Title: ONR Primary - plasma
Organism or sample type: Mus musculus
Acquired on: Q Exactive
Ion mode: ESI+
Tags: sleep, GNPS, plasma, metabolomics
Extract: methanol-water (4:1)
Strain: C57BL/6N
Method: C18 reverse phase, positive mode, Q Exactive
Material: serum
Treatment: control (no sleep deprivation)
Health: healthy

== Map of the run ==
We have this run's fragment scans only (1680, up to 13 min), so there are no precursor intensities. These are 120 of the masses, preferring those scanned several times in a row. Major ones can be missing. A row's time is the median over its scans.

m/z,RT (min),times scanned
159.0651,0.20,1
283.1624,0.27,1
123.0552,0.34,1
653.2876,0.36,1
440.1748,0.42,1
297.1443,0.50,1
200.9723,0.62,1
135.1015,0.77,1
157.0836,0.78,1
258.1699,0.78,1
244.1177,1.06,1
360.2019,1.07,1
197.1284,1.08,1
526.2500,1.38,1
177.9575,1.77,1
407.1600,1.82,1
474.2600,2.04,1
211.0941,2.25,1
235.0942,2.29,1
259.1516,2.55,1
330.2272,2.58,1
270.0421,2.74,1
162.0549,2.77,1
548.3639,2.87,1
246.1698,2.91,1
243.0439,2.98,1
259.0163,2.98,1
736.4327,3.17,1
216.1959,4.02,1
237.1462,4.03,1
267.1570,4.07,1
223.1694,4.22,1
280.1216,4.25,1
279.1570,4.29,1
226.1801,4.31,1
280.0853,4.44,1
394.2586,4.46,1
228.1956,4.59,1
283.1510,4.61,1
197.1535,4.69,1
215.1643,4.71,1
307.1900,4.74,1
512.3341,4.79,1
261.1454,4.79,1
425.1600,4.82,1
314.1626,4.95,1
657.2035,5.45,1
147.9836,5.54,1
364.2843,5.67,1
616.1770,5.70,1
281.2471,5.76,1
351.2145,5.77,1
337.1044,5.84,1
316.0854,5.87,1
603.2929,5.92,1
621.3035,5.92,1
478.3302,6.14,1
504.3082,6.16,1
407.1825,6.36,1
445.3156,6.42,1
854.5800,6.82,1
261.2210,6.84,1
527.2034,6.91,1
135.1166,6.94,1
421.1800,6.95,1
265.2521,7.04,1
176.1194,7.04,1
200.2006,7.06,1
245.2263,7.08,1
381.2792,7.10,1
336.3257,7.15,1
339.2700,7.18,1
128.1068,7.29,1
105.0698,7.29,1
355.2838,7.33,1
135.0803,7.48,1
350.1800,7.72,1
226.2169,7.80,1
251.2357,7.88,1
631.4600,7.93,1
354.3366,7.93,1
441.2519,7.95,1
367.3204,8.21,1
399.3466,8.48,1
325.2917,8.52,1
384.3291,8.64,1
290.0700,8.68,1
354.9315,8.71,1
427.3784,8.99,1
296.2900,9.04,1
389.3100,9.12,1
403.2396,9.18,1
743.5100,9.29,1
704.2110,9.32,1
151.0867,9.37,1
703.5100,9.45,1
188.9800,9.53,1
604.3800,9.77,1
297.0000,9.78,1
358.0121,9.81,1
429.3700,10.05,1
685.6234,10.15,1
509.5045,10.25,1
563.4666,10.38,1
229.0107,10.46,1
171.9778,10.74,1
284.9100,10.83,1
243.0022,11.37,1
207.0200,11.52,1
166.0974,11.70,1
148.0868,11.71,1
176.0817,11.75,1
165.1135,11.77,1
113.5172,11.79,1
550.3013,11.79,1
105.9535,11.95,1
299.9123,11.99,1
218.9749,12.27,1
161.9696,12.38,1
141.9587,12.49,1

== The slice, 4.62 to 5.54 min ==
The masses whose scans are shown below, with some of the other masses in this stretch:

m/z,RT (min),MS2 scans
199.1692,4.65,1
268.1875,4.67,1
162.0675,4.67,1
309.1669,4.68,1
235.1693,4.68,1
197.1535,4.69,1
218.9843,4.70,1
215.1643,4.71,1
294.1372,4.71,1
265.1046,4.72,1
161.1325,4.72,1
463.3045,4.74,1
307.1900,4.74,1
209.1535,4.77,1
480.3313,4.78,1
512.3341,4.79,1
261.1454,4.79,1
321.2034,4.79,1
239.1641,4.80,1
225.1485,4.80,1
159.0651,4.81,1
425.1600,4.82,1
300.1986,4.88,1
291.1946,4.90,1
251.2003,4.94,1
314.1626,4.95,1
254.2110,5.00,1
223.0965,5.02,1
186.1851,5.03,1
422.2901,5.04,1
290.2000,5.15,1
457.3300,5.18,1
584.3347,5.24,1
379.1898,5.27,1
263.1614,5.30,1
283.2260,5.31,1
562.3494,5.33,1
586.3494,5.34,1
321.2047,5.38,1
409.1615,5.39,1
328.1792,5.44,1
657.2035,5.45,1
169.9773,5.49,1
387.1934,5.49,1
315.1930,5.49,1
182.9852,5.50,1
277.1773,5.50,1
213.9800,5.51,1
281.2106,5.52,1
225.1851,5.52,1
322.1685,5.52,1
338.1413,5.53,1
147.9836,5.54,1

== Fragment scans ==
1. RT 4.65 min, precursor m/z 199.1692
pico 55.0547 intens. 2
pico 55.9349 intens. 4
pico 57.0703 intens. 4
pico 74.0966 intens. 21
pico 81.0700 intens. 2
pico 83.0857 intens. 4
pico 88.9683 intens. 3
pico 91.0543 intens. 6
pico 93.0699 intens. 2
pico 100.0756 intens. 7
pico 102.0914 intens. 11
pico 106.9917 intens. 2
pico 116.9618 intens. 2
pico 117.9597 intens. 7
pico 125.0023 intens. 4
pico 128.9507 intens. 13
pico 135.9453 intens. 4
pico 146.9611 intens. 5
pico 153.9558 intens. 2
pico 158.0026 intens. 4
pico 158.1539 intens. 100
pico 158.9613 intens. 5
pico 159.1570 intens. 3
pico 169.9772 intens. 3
Likely formula C12H22O2 ([M+H]+, ion C12H23O2+). Some main peaks are unassigned, so the spectrum may be mixed.

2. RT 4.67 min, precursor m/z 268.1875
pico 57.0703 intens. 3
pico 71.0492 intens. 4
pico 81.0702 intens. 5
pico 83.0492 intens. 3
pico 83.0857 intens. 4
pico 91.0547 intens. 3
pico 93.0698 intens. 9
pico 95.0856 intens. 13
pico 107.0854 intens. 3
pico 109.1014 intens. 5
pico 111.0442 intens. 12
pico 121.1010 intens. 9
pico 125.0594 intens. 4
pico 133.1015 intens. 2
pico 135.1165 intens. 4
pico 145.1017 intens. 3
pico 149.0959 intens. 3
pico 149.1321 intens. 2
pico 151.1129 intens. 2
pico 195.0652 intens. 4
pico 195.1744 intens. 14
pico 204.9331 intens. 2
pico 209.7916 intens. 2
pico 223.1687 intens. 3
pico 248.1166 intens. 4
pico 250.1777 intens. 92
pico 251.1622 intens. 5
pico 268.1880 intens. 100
Mass differences fit H2O to 250.1777. Formula candidates: C13H27NNaO3+ 0.26.

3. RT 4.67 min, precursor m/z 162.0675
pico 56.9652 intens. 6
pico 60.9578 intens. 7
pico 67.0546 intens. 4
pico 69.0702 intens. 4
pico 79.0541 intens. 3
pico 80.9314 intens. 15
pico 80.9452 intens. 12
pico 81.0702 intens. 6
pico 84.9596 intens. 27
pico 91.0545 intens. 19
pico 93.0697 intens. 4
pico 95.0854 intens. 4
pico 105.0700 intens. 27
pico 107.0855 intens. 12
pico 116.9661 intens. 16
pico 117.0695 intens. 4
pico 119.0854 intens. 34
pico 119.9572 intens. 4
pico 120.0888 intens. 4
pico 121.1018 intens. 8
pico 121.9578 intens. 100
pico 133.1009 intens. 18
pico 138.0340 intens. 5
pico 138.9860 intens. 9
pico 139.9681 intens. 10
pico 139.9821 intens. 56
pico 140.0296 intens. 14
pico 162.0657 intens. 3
By mass alone: 105.0700 C8H9+, 91.0545 C7H7+, 81.0702 C6H9+. Possible markers: 91.0545 (benzyl or tropylium).

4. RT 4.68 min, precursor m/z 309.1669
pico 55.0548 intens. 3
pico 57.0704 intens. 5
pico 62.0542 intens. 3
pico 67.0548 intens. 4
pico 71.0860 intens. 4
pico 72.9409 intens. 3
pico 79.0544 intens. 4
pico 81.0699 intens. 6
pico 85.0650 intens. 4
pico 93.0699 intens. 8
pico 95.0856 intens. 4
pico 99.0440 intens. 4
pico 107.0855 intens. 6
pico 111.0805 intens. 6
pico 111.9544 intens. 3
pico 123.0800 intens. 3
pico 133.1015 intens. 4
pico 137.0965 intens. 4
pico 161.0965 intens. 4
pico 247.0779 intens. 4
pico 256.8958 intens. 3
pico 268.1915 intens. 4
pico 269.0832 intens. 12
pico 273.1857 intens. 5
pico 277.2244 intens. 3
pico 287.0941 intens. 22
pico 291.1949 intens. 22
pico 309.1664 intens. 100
Tentative composition C15H26NaO5+. This ion alone may not settle the call.

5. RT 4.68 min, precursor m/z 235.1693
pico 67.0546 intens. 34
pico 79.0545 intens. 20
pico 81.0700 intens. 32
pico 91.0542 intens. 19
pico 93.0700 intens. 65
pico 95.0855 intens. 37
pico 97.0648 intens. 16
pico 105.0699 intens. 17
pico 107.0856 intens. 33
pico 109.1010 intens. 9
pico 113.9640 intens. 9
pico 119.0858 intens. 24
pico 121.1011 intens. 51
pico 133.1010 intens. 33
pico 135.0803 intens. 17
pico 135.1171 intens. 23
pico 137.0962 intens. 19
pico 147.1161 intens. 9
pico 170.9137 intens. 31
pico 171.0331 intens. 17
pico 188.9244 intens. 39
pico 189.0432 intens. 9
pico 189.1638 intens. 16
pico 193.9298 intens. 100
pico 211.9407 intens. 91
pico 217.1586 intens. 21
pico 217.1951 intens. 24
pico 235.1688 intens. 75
Ion formula C15H23O2+; adduct and structure open.
Assigned peaks: 67.0546 C5H7+ (C10H16O2 lost); 79.0545 C6H7+ (C9H16O2 lost); 81.0700 C6H9+ (C9H14O2 lost); 91.0542 C7H7+ (C8H16O2 lost); 93.0700 C7H9+ (C8H14O2 lost); 95.0855 C7H11+ (C8H12O2 lost); 97.0648 C6H9O+ (C9H14O lost); 105.0699 C8H9+ (C7H14O2 lost); 107.0856 C8H11+ (C7H12O2 lost); 109.1010 C8H13+ (C7H10O2 lost); 119.0858 C9H11+ (C6H12O2 lost); 121.1011 C9H13+ (C6H10O2 lost); 133.1010 C10H13+ (C5H10O2 lost); 135.0803 C9H11O+ (C6H12O lost); 135.1171 C10H15+ (C5H8O2 lost); 137.0962 C9H13O+ (C6H10O lost); 147.1161 C11H15+ (C4H8O2 lost); 189.1638 C14H21+ (CH2O2 lost); 217.1586 C15H21O+ (H2O lost); 235.1688 precursor

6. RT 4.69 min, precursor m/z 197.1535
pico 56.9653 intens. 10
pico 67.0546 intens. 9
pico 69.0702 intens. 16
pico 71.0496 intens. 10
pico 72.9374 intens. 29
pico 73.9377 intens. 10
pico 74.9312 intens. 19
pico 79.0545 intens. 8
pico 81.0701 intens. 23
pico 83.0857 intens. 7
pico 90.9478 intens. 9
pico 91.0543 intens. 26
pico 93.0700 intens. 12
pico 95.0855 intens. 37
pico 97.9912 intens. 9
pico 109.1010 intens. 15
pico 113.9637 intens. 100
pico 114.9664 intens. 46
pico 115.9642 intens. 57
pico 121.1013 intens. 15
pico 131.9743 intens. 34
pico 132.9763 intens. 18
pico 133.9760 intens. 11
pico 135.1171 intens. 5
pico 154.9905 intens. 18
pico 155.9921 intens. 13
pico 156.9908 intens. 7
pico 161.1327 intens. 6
Tentative composition C12H21O2+. Some main peaks are unassigned, so the spectrum may be mixed.

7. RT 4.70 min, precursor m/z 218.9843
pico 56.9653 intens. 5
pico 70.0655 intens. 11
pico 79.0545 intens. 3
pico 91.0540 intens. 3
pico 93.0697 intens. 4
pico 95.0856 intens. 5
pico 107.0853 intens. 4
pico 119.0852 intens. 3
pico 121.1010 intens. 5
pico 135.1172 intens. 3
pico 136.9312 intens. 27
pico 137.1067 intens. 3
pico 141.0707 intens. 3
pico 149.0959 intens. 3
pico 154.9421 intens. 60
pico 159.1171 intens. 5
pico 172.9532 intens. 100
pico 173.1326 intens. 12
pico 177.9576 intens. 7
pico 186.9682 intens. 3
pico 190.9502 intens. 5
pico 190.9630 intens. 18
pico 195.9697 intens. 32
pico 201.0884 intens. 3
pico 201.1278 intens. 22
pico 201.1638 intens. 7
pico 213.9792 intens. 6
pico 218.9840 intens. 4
Reads as inorganic or metal-containing ion.

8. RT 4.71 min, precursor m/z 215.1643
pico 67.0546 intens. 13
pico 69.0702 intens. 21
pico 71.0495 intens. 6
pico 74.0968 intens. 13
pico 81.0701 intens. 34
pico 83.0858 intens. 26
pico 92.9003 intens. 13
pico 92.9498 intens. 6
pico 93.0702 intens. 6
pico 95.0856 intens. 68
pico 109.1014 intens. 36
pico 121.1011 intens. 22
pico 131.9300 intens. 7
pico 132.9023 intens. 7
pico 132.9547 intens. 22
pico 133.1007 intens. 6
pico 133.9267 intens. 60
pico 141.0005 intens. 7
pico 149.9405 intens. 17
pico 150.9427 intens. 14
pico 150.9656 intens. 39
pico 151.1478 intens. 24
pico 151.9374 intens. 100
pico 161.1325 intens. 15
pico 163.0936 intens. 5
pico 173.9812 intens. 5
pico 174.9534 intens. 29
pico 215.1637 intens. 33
Likely formula C12H22O3 ([M+H]+, ion C12H23O3+). Some main peaks are unassigned, so the spectrum may be mixed.

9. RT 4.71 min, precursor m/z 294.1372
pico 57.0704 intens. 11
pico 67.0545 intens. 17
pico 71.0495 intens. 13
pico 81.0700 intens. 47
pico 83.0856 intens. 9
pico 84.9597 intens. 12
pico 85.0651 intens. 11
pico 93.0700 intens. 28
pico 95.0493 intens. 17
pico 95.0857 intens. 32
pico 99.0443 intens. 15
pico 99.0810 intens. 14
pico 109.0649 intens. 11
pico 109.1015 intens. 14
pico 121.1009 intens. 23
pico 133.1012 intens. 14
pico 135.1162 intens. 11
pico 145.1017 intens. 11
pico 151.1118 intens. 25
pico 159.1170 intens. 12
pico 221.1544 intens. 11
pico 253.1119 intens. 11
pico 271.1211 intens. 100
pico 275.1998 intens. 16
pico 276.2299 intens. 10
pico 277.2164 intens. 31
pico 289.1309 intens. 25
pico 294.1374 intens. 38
By mass alone: 159.1170 C12H15+, 151.1118 C10H15O+, 145.1017 C11H13+, 135.1162 C10H15+, 133.1012 C10H13+, 121.1009 C9H13+, 109.1015 C8H13+, 109.0649 C7H9O+, 99.0810 C6H11O+, 99.0443 C5H7O2+, 95.0857 C7H11+, 95.0493 C6H7O+, 93.0700 C7H9+, 85.0651 C5H9O+, 83.0856 C6H11+, 81.0700 C6H9+, 71.0495 C4H7O+, 67.0545 C5H7+, 57.0704 C4H9+.

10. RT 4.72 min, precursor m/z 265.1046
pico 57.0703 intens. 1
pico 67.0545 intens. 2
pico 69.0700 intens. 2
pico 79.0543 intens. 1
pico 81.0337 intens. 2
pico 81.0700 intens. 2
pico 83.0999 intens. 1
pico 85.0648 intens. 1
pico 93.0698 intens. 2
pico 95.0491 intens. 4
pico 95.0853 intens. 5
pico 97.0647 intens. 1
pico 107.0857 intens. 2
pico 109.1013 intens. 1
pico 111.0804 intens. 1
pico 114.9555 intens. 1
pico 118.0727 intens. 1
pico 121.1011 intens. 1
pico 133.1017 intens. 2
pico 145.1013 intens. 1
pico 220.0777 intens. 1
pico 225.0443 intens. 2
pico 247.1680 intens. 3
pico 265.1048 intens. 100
Tentative composition C12H18NaO5+. This scan alone may not settle the call.
Assigned peaks: 57.0703 C4H9+; 67.0545 C5H7+ (C7H11NaO5 lost); 69.0700 C5H9+ (C7H9NaO5 lost); 79.0543 C6H7+ (C6H11NaO5 lost); 81.0337 C5H5O+ (C7H13NaO4 lost); 81.0700 C6H9+ (C6H9NaO5 lost); 85.0648 C5H9O+ (C7H9NaO4 lost); 93.0698 C7H9+ (C5H9NaO5 lost); 95.0491 C6H7O+ (C6H11NaO4 lost); 95.0853 C7H11+ (C5H7NaO5 lost); 97.0647 C6H9O+ (C6H9NaO4 lost); 107.0857 C8H11+ (C4H7NaO5 lost); 109.1013 C8H13+ (C4H5NaO5 lost); 111.0804 C7H11O+ (C5H7NaO4 lost); 121.1011 C9H13+ (C3H5NaO5 lost); 133.1017 C10H13+ (C2H5NaO5 lost); 145.1013 C11H13+; 265.1048 precursor

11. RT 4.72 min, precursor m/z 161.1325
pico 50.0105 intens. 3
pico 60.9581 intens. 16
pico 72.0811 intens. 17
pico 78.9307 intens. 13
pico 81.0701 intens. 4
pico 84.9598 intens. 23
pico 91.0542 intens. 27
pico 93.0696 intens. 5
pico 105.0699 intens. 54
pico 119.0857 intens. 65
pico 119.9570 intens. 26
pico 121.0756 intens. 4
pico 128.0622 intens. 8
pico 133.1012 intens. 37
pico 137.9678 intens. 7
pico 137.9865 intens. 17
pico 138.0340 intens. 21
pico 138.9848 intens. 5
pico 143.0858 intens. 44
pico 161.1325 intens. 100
Ion formula C12H17+; adduct and structure open.

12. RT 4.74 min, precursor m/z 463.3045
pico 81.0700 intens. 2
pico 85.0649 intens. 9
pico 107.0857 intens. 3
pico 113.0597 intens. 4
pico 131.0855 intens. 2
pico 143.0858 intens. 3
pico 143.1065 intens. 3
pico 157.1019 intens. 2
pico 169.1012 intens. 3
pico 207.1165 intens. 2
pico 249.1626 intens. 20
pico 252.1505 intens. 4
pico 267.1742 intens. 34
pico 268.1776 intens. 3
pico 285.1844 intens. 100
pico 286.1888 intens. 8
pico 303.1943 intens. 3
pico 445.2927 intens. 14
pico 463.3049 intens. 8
Likely formula C27H42O6 ([M+H]+, ion C27H43O6+).
Assigned peaks: 85.0649 C5H9O+; 285.1844 C19H25O2+ (C8H18O4 lost); 463.3049 precursor

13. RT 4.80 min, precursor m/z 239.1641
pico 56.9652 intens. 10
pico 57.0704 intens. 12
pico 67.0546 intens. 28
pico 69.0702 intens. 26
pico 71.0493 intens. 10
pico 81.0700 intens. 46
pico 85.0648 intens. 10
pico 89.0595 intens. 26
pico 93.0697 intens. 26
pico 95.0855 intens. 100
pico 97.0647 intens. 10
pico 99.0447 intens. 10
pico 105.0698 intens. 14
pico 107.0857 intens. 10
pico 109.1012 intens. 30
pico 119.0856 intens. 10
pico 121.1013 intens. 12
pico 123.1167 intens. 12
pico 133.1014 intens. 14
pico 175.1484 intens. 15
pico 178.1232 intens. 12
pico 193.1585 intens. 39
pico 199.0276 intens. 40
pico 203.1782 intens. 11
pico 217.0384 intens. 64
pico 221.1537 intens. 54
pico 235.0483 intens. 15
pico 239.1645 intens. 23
Ion formula C14H23O3+; adduct and structure open. This scan alone may not settle the call.
Assigned peaks: 57.0704 C4H9+ (C10H14O3 lost); 67.0546 C5H7+ (C9H16O3 lost); 69.0702 C5H9+ (C9H14O3 lost); 71.0493 C4H7O+ (C10H16O2 lost); 81.0700 C6H9+ (C8H14O3 lost); 85.0648 C5H9O+ (C9H14O2 lost); 93.0697 C7H9+ (C7H14O3 lost); 95.0855 C7H11+ (C7H12O3 lost); 97.0647 C6H9O+ (C8H14O2 lost); 99.0447 C5H7O2+ (C9H16O lost); 105.0698 C8H9+ (C6H14O3 lost); 107.0857 C8H11+ (C6H12O3 lost); 109.1012 C8H13+ (C6H10O3 lost); 119.0856 C9H11+ (C5H12O3 lost); 121.1013 C9H13+ (C5H10O3 lost); 123.1167 C9H15+ (C5H8O3 lost); 133.1014 C10H13+ (C4H10O3 lost); 175.1484 C13H19+ (CH2O2 + H2O lost); 193.1585 C13H21O+ (CH2O2 lost); 221.1537 C14H21O2+ (H2O lost); 239.1645 precursor

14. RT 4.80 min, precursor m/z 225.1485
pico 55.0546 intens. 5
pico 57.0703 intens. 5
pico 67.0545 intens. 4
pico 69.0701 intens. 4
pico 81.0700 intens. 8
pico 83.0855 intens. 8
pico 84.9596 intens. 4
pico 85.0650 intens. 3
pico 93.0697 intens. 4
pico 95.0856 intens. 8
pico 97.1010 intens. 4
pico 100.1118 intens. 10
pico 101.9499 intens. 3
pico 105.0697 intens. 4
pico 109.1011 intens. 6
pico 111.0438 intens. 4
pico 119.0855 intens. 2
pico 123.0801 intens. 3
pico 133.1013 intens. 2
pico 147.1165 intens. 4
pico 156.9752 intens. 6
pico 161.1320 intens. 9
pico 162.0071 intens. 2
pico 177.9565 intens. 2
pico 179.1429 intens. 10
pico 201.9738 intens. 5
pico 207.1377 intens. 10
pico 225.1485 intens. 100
Likely formula C13H20O3 ([M+H]+, ion C13H21O3+).
Assigned peaks: 55.0546 C4H7+ (C9H14O3 lost); 57.0703 C4H9+ (C9H12O3 lost); 67.0545 C5H7+ (C8H14O3 lost); 69.0701 C5H9+ (C8H12O3 lost); 81.0700 C6H9+ (C7H12O3 lost); 83.0855 C6H11+ (C7H10O3 lost); 85.0650 C5H9O+ (C8H12O2 lost); 93.0697 C7H9+ (C6H12O3 lost); 95.0856 C7H11+ (C6H10O3 lost); 97.1010 C7H13+ (C6H8O3 lost); 105.0697 C8H9+ (C5H12O3 lost); 109.1011 C8H13+ (C5H8O3 lost); 111.0438 C6H7O2+ (C7H14O lost); 119.0855 C9H11+ (C4H10O3 lost); 123.0801 C8H11O+ (C5H10O2 lost); 133.1013 C10H13+ (C3H8O3 lost); 147.1165 C11H15+ (C2H6O3 lost); 161.1320 C12H17+ (CH2O2 + H2O lost); 179.1429 C12H19O+ (CH2O2 lost); 207.1377 C13H19O2+ (H2O lost); 225.1485 precursor

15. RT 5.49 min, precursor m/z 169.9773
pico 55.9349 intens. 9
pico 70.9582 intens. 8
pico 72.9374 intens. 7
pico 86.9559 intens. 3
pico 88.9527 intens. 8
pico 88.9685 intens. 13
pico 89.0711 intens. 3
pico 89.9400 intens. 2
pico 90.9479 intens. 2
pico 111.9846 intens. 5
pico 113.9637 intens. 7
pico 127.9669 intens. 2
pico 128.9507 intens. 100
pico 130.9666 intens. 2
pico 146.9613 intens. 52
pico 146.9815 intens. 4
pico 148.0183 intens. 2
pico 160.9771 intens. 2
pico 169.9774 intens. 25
Reads as inorganic or metal-containing ion.

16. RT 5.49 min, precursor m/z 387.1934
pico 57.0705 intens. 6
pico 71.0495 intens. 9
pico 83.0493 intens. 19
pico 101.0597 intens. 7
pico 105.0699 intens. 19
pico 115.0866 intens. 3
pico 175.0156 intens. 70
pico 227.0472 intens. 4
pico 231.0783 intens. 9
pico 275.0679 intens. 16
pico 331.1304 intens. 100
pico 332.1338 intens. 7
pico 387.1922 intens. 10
Tentative composition C21H27N2O5+.

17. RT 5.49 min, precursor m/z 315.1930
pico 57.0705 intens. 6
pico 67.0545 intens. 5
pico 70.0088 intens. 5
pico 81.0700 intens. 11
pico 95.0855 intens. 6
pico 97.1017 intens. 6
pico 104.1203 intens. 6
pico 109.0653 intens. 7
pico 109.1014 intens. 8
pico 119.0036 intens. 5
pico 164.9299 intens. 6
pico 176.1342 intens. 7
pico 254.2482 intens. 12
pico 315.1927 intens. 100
Ion formula C18H28NaO3+; adduct and structure open. This ion alone may not settle the call.
Assigned peaks: 57.0705 C4H9+; 67.0545 C5H7+; 81.0700 C6H9+; 95.0855 C7H11+; 97.1017 C7H13+; 109.0653 C7H9O+; 109.1014 C8H13+; 315.1927 precursor

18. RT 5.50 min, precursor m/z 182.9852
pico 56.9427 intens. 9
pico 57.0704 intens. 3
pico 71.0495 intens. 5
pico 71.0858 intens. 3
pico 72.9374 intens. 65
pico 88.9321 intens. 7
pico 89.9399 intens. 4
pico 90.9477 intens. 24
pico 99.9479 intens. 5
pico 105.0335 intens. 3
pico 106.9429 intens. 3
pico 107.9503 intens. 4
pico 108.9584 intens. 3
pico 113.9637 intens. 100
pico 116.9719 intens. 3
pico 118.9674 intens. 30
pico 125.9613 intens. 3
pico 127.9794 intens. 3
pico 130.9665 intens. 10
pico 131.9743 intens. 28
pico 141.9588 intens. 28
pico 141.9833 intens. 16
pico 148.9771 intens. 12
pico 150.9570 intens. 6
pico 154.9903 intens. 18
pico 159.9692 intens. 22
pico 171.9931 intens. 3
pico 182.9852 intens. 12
Reads as inorganic or metal-containing ion.

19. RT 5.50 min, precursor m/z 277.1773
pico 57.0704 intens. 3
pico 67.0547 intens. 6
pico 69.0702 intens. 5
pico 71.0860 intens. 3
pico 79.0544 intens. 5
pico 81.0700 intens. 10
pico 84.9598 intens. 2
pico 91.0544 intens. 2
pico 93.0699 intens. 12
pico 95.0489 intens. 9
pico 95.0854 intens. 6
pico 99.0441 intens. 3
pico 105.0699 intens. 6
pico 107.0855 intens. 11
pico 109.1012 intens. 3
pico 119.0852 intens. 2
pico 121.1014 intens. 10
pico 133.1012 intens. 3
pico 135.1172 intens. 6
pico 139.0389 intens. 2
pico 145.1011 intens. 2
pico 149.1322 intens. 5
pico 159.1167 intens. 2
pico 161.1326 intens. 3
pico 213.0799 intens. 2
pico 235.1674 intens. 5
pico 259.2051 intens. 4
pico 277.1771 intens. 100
Tentative composition C15H26NaO3+.
Assigned peaks: 57.0704 C4H9+; 67.0547 C5H7+; 69.0702 C5H9+; 71.0860 C5H11+; 79.0544 C6H7+ (C9H19NaO3 lost); 81.0700 C6H9+ (C9H17NaO3 lost); 91.0544 C7H7+; 93.0699 C7H9+ (C8H17NaO3 lost); 95.0489 C6H7O+ (C9H19NaO2 lost); 95.0854 C7H11+ (C8H15NaO3 lost); 99.0441 C5H7O2+ (C10H19NaO lost); 105.0699 C8H9+; 107.0855 C8H11+ (C7H15NaO3 lost); 109.1012 C8H13+ (C7H13NaO3 lost); 119.0852 C9H11+; 121.1014 C9H13+ (C6H13NaO3 lost); 133.1012 C10H13+; 135.1172 C10H15+ (C5H11NaO3 lost); 145.1011 C11H13+; 149.1322 C11H17+ (C4H9NaO3 lost); 159.1167 C12H15+; 161.1326 C12H17+; 235.1674 C13H24NaO2+ (C2H2O lost); 277.1771 precursor

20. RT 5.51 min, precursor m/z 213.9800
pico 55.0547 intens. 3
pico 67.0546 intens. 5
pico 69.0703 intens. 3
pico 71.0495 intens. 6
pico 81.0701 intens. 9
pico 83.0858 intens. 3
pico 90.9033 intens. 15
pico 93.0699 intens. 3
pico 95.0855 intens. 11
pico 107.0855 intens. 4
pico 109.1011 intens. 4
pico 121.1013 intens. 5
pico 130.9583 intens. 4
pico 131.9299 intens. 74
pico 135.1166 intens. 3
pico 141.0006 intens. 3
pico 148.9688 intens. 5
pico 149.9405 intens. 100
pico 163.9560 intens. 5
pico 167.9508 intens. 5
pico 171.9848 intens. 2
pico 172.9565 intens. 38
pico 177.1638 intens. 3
Reads as inorganic or metal-containing ion. This scan alone may not settle the call.

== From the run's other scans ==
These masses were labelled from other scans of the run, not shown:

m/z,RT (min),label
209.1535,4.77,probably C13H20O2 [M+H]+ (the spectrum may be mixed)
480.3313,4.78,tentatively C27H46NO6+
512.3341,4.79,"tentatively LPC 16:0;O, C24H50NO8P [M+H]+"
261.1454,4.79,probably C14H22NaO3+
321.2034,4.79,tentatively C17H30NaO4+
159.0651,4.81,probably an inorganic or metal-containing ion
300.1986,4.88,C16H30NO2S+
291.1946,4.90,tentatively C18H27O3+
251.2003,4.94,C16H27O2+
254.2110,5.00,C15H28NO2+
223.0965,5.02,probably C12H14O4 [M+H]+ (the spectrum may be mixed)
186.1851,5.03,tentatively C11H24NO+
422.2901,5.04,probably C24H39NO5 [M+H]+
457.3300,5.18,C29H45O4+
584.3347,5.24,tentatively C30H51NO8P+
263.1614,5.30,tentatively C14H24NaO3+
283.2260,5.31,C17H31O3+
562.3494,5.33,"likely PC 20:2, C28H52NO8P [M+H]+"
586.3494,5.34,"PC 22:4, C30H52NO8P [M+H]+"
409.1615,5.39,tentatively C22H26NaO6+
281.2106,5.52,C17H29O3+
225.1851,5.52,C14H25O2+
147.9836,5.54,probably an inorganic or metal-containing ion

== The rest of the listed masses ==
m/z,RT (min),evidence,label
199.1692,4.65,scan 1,probably C12H22O2 [M+H]+ (the spectrum may be mixed)
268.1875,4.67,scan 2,no label
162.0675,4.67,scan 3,no label
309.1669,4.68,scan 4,tentatively C15H26NaO5+
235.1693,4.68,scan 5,C15H23O2+
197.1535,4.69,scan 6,tentatively C12H21O2+ (the spectrum may be mixed)
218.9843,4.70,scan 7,probably an inorganic or metal-containing ion
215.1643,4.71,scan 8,probably C12H22O3 [M+H]+ (the spectrum may be mixed)
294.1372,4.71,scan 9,no label
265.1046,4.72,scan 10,tentatively C12H18NaO5+
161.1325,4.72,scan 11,probably C12H17+
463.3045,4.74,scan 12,probably C27H42O6 [M+H]+
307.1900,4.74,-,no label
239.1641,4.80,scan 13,probably C14H23O3+
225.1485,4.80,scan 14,probably C13H20O3 [M+H]+
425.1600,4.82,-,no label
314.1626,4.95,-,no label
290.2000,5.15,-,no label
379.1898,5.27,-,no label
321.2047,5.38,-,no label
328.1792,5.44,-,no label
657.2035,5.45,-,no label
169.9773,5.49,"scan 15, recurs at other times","probably an inorganic or metal-containing ion (perhaps background, or a peak's tail)"
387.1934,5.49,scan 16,tentatively C21H27N2O5+
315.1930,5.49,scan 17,probably C18H28NaO3+
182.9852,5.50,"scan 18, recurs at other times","probably an inorganic or metal-containing ion (perhaps background, or a peak's tail)"
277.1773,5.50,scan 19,tentatively C15H26NaO3+
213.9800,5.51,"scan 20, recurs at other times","probably an inorganic or metal-containing ion (perhaps background, or a peak's tail)"
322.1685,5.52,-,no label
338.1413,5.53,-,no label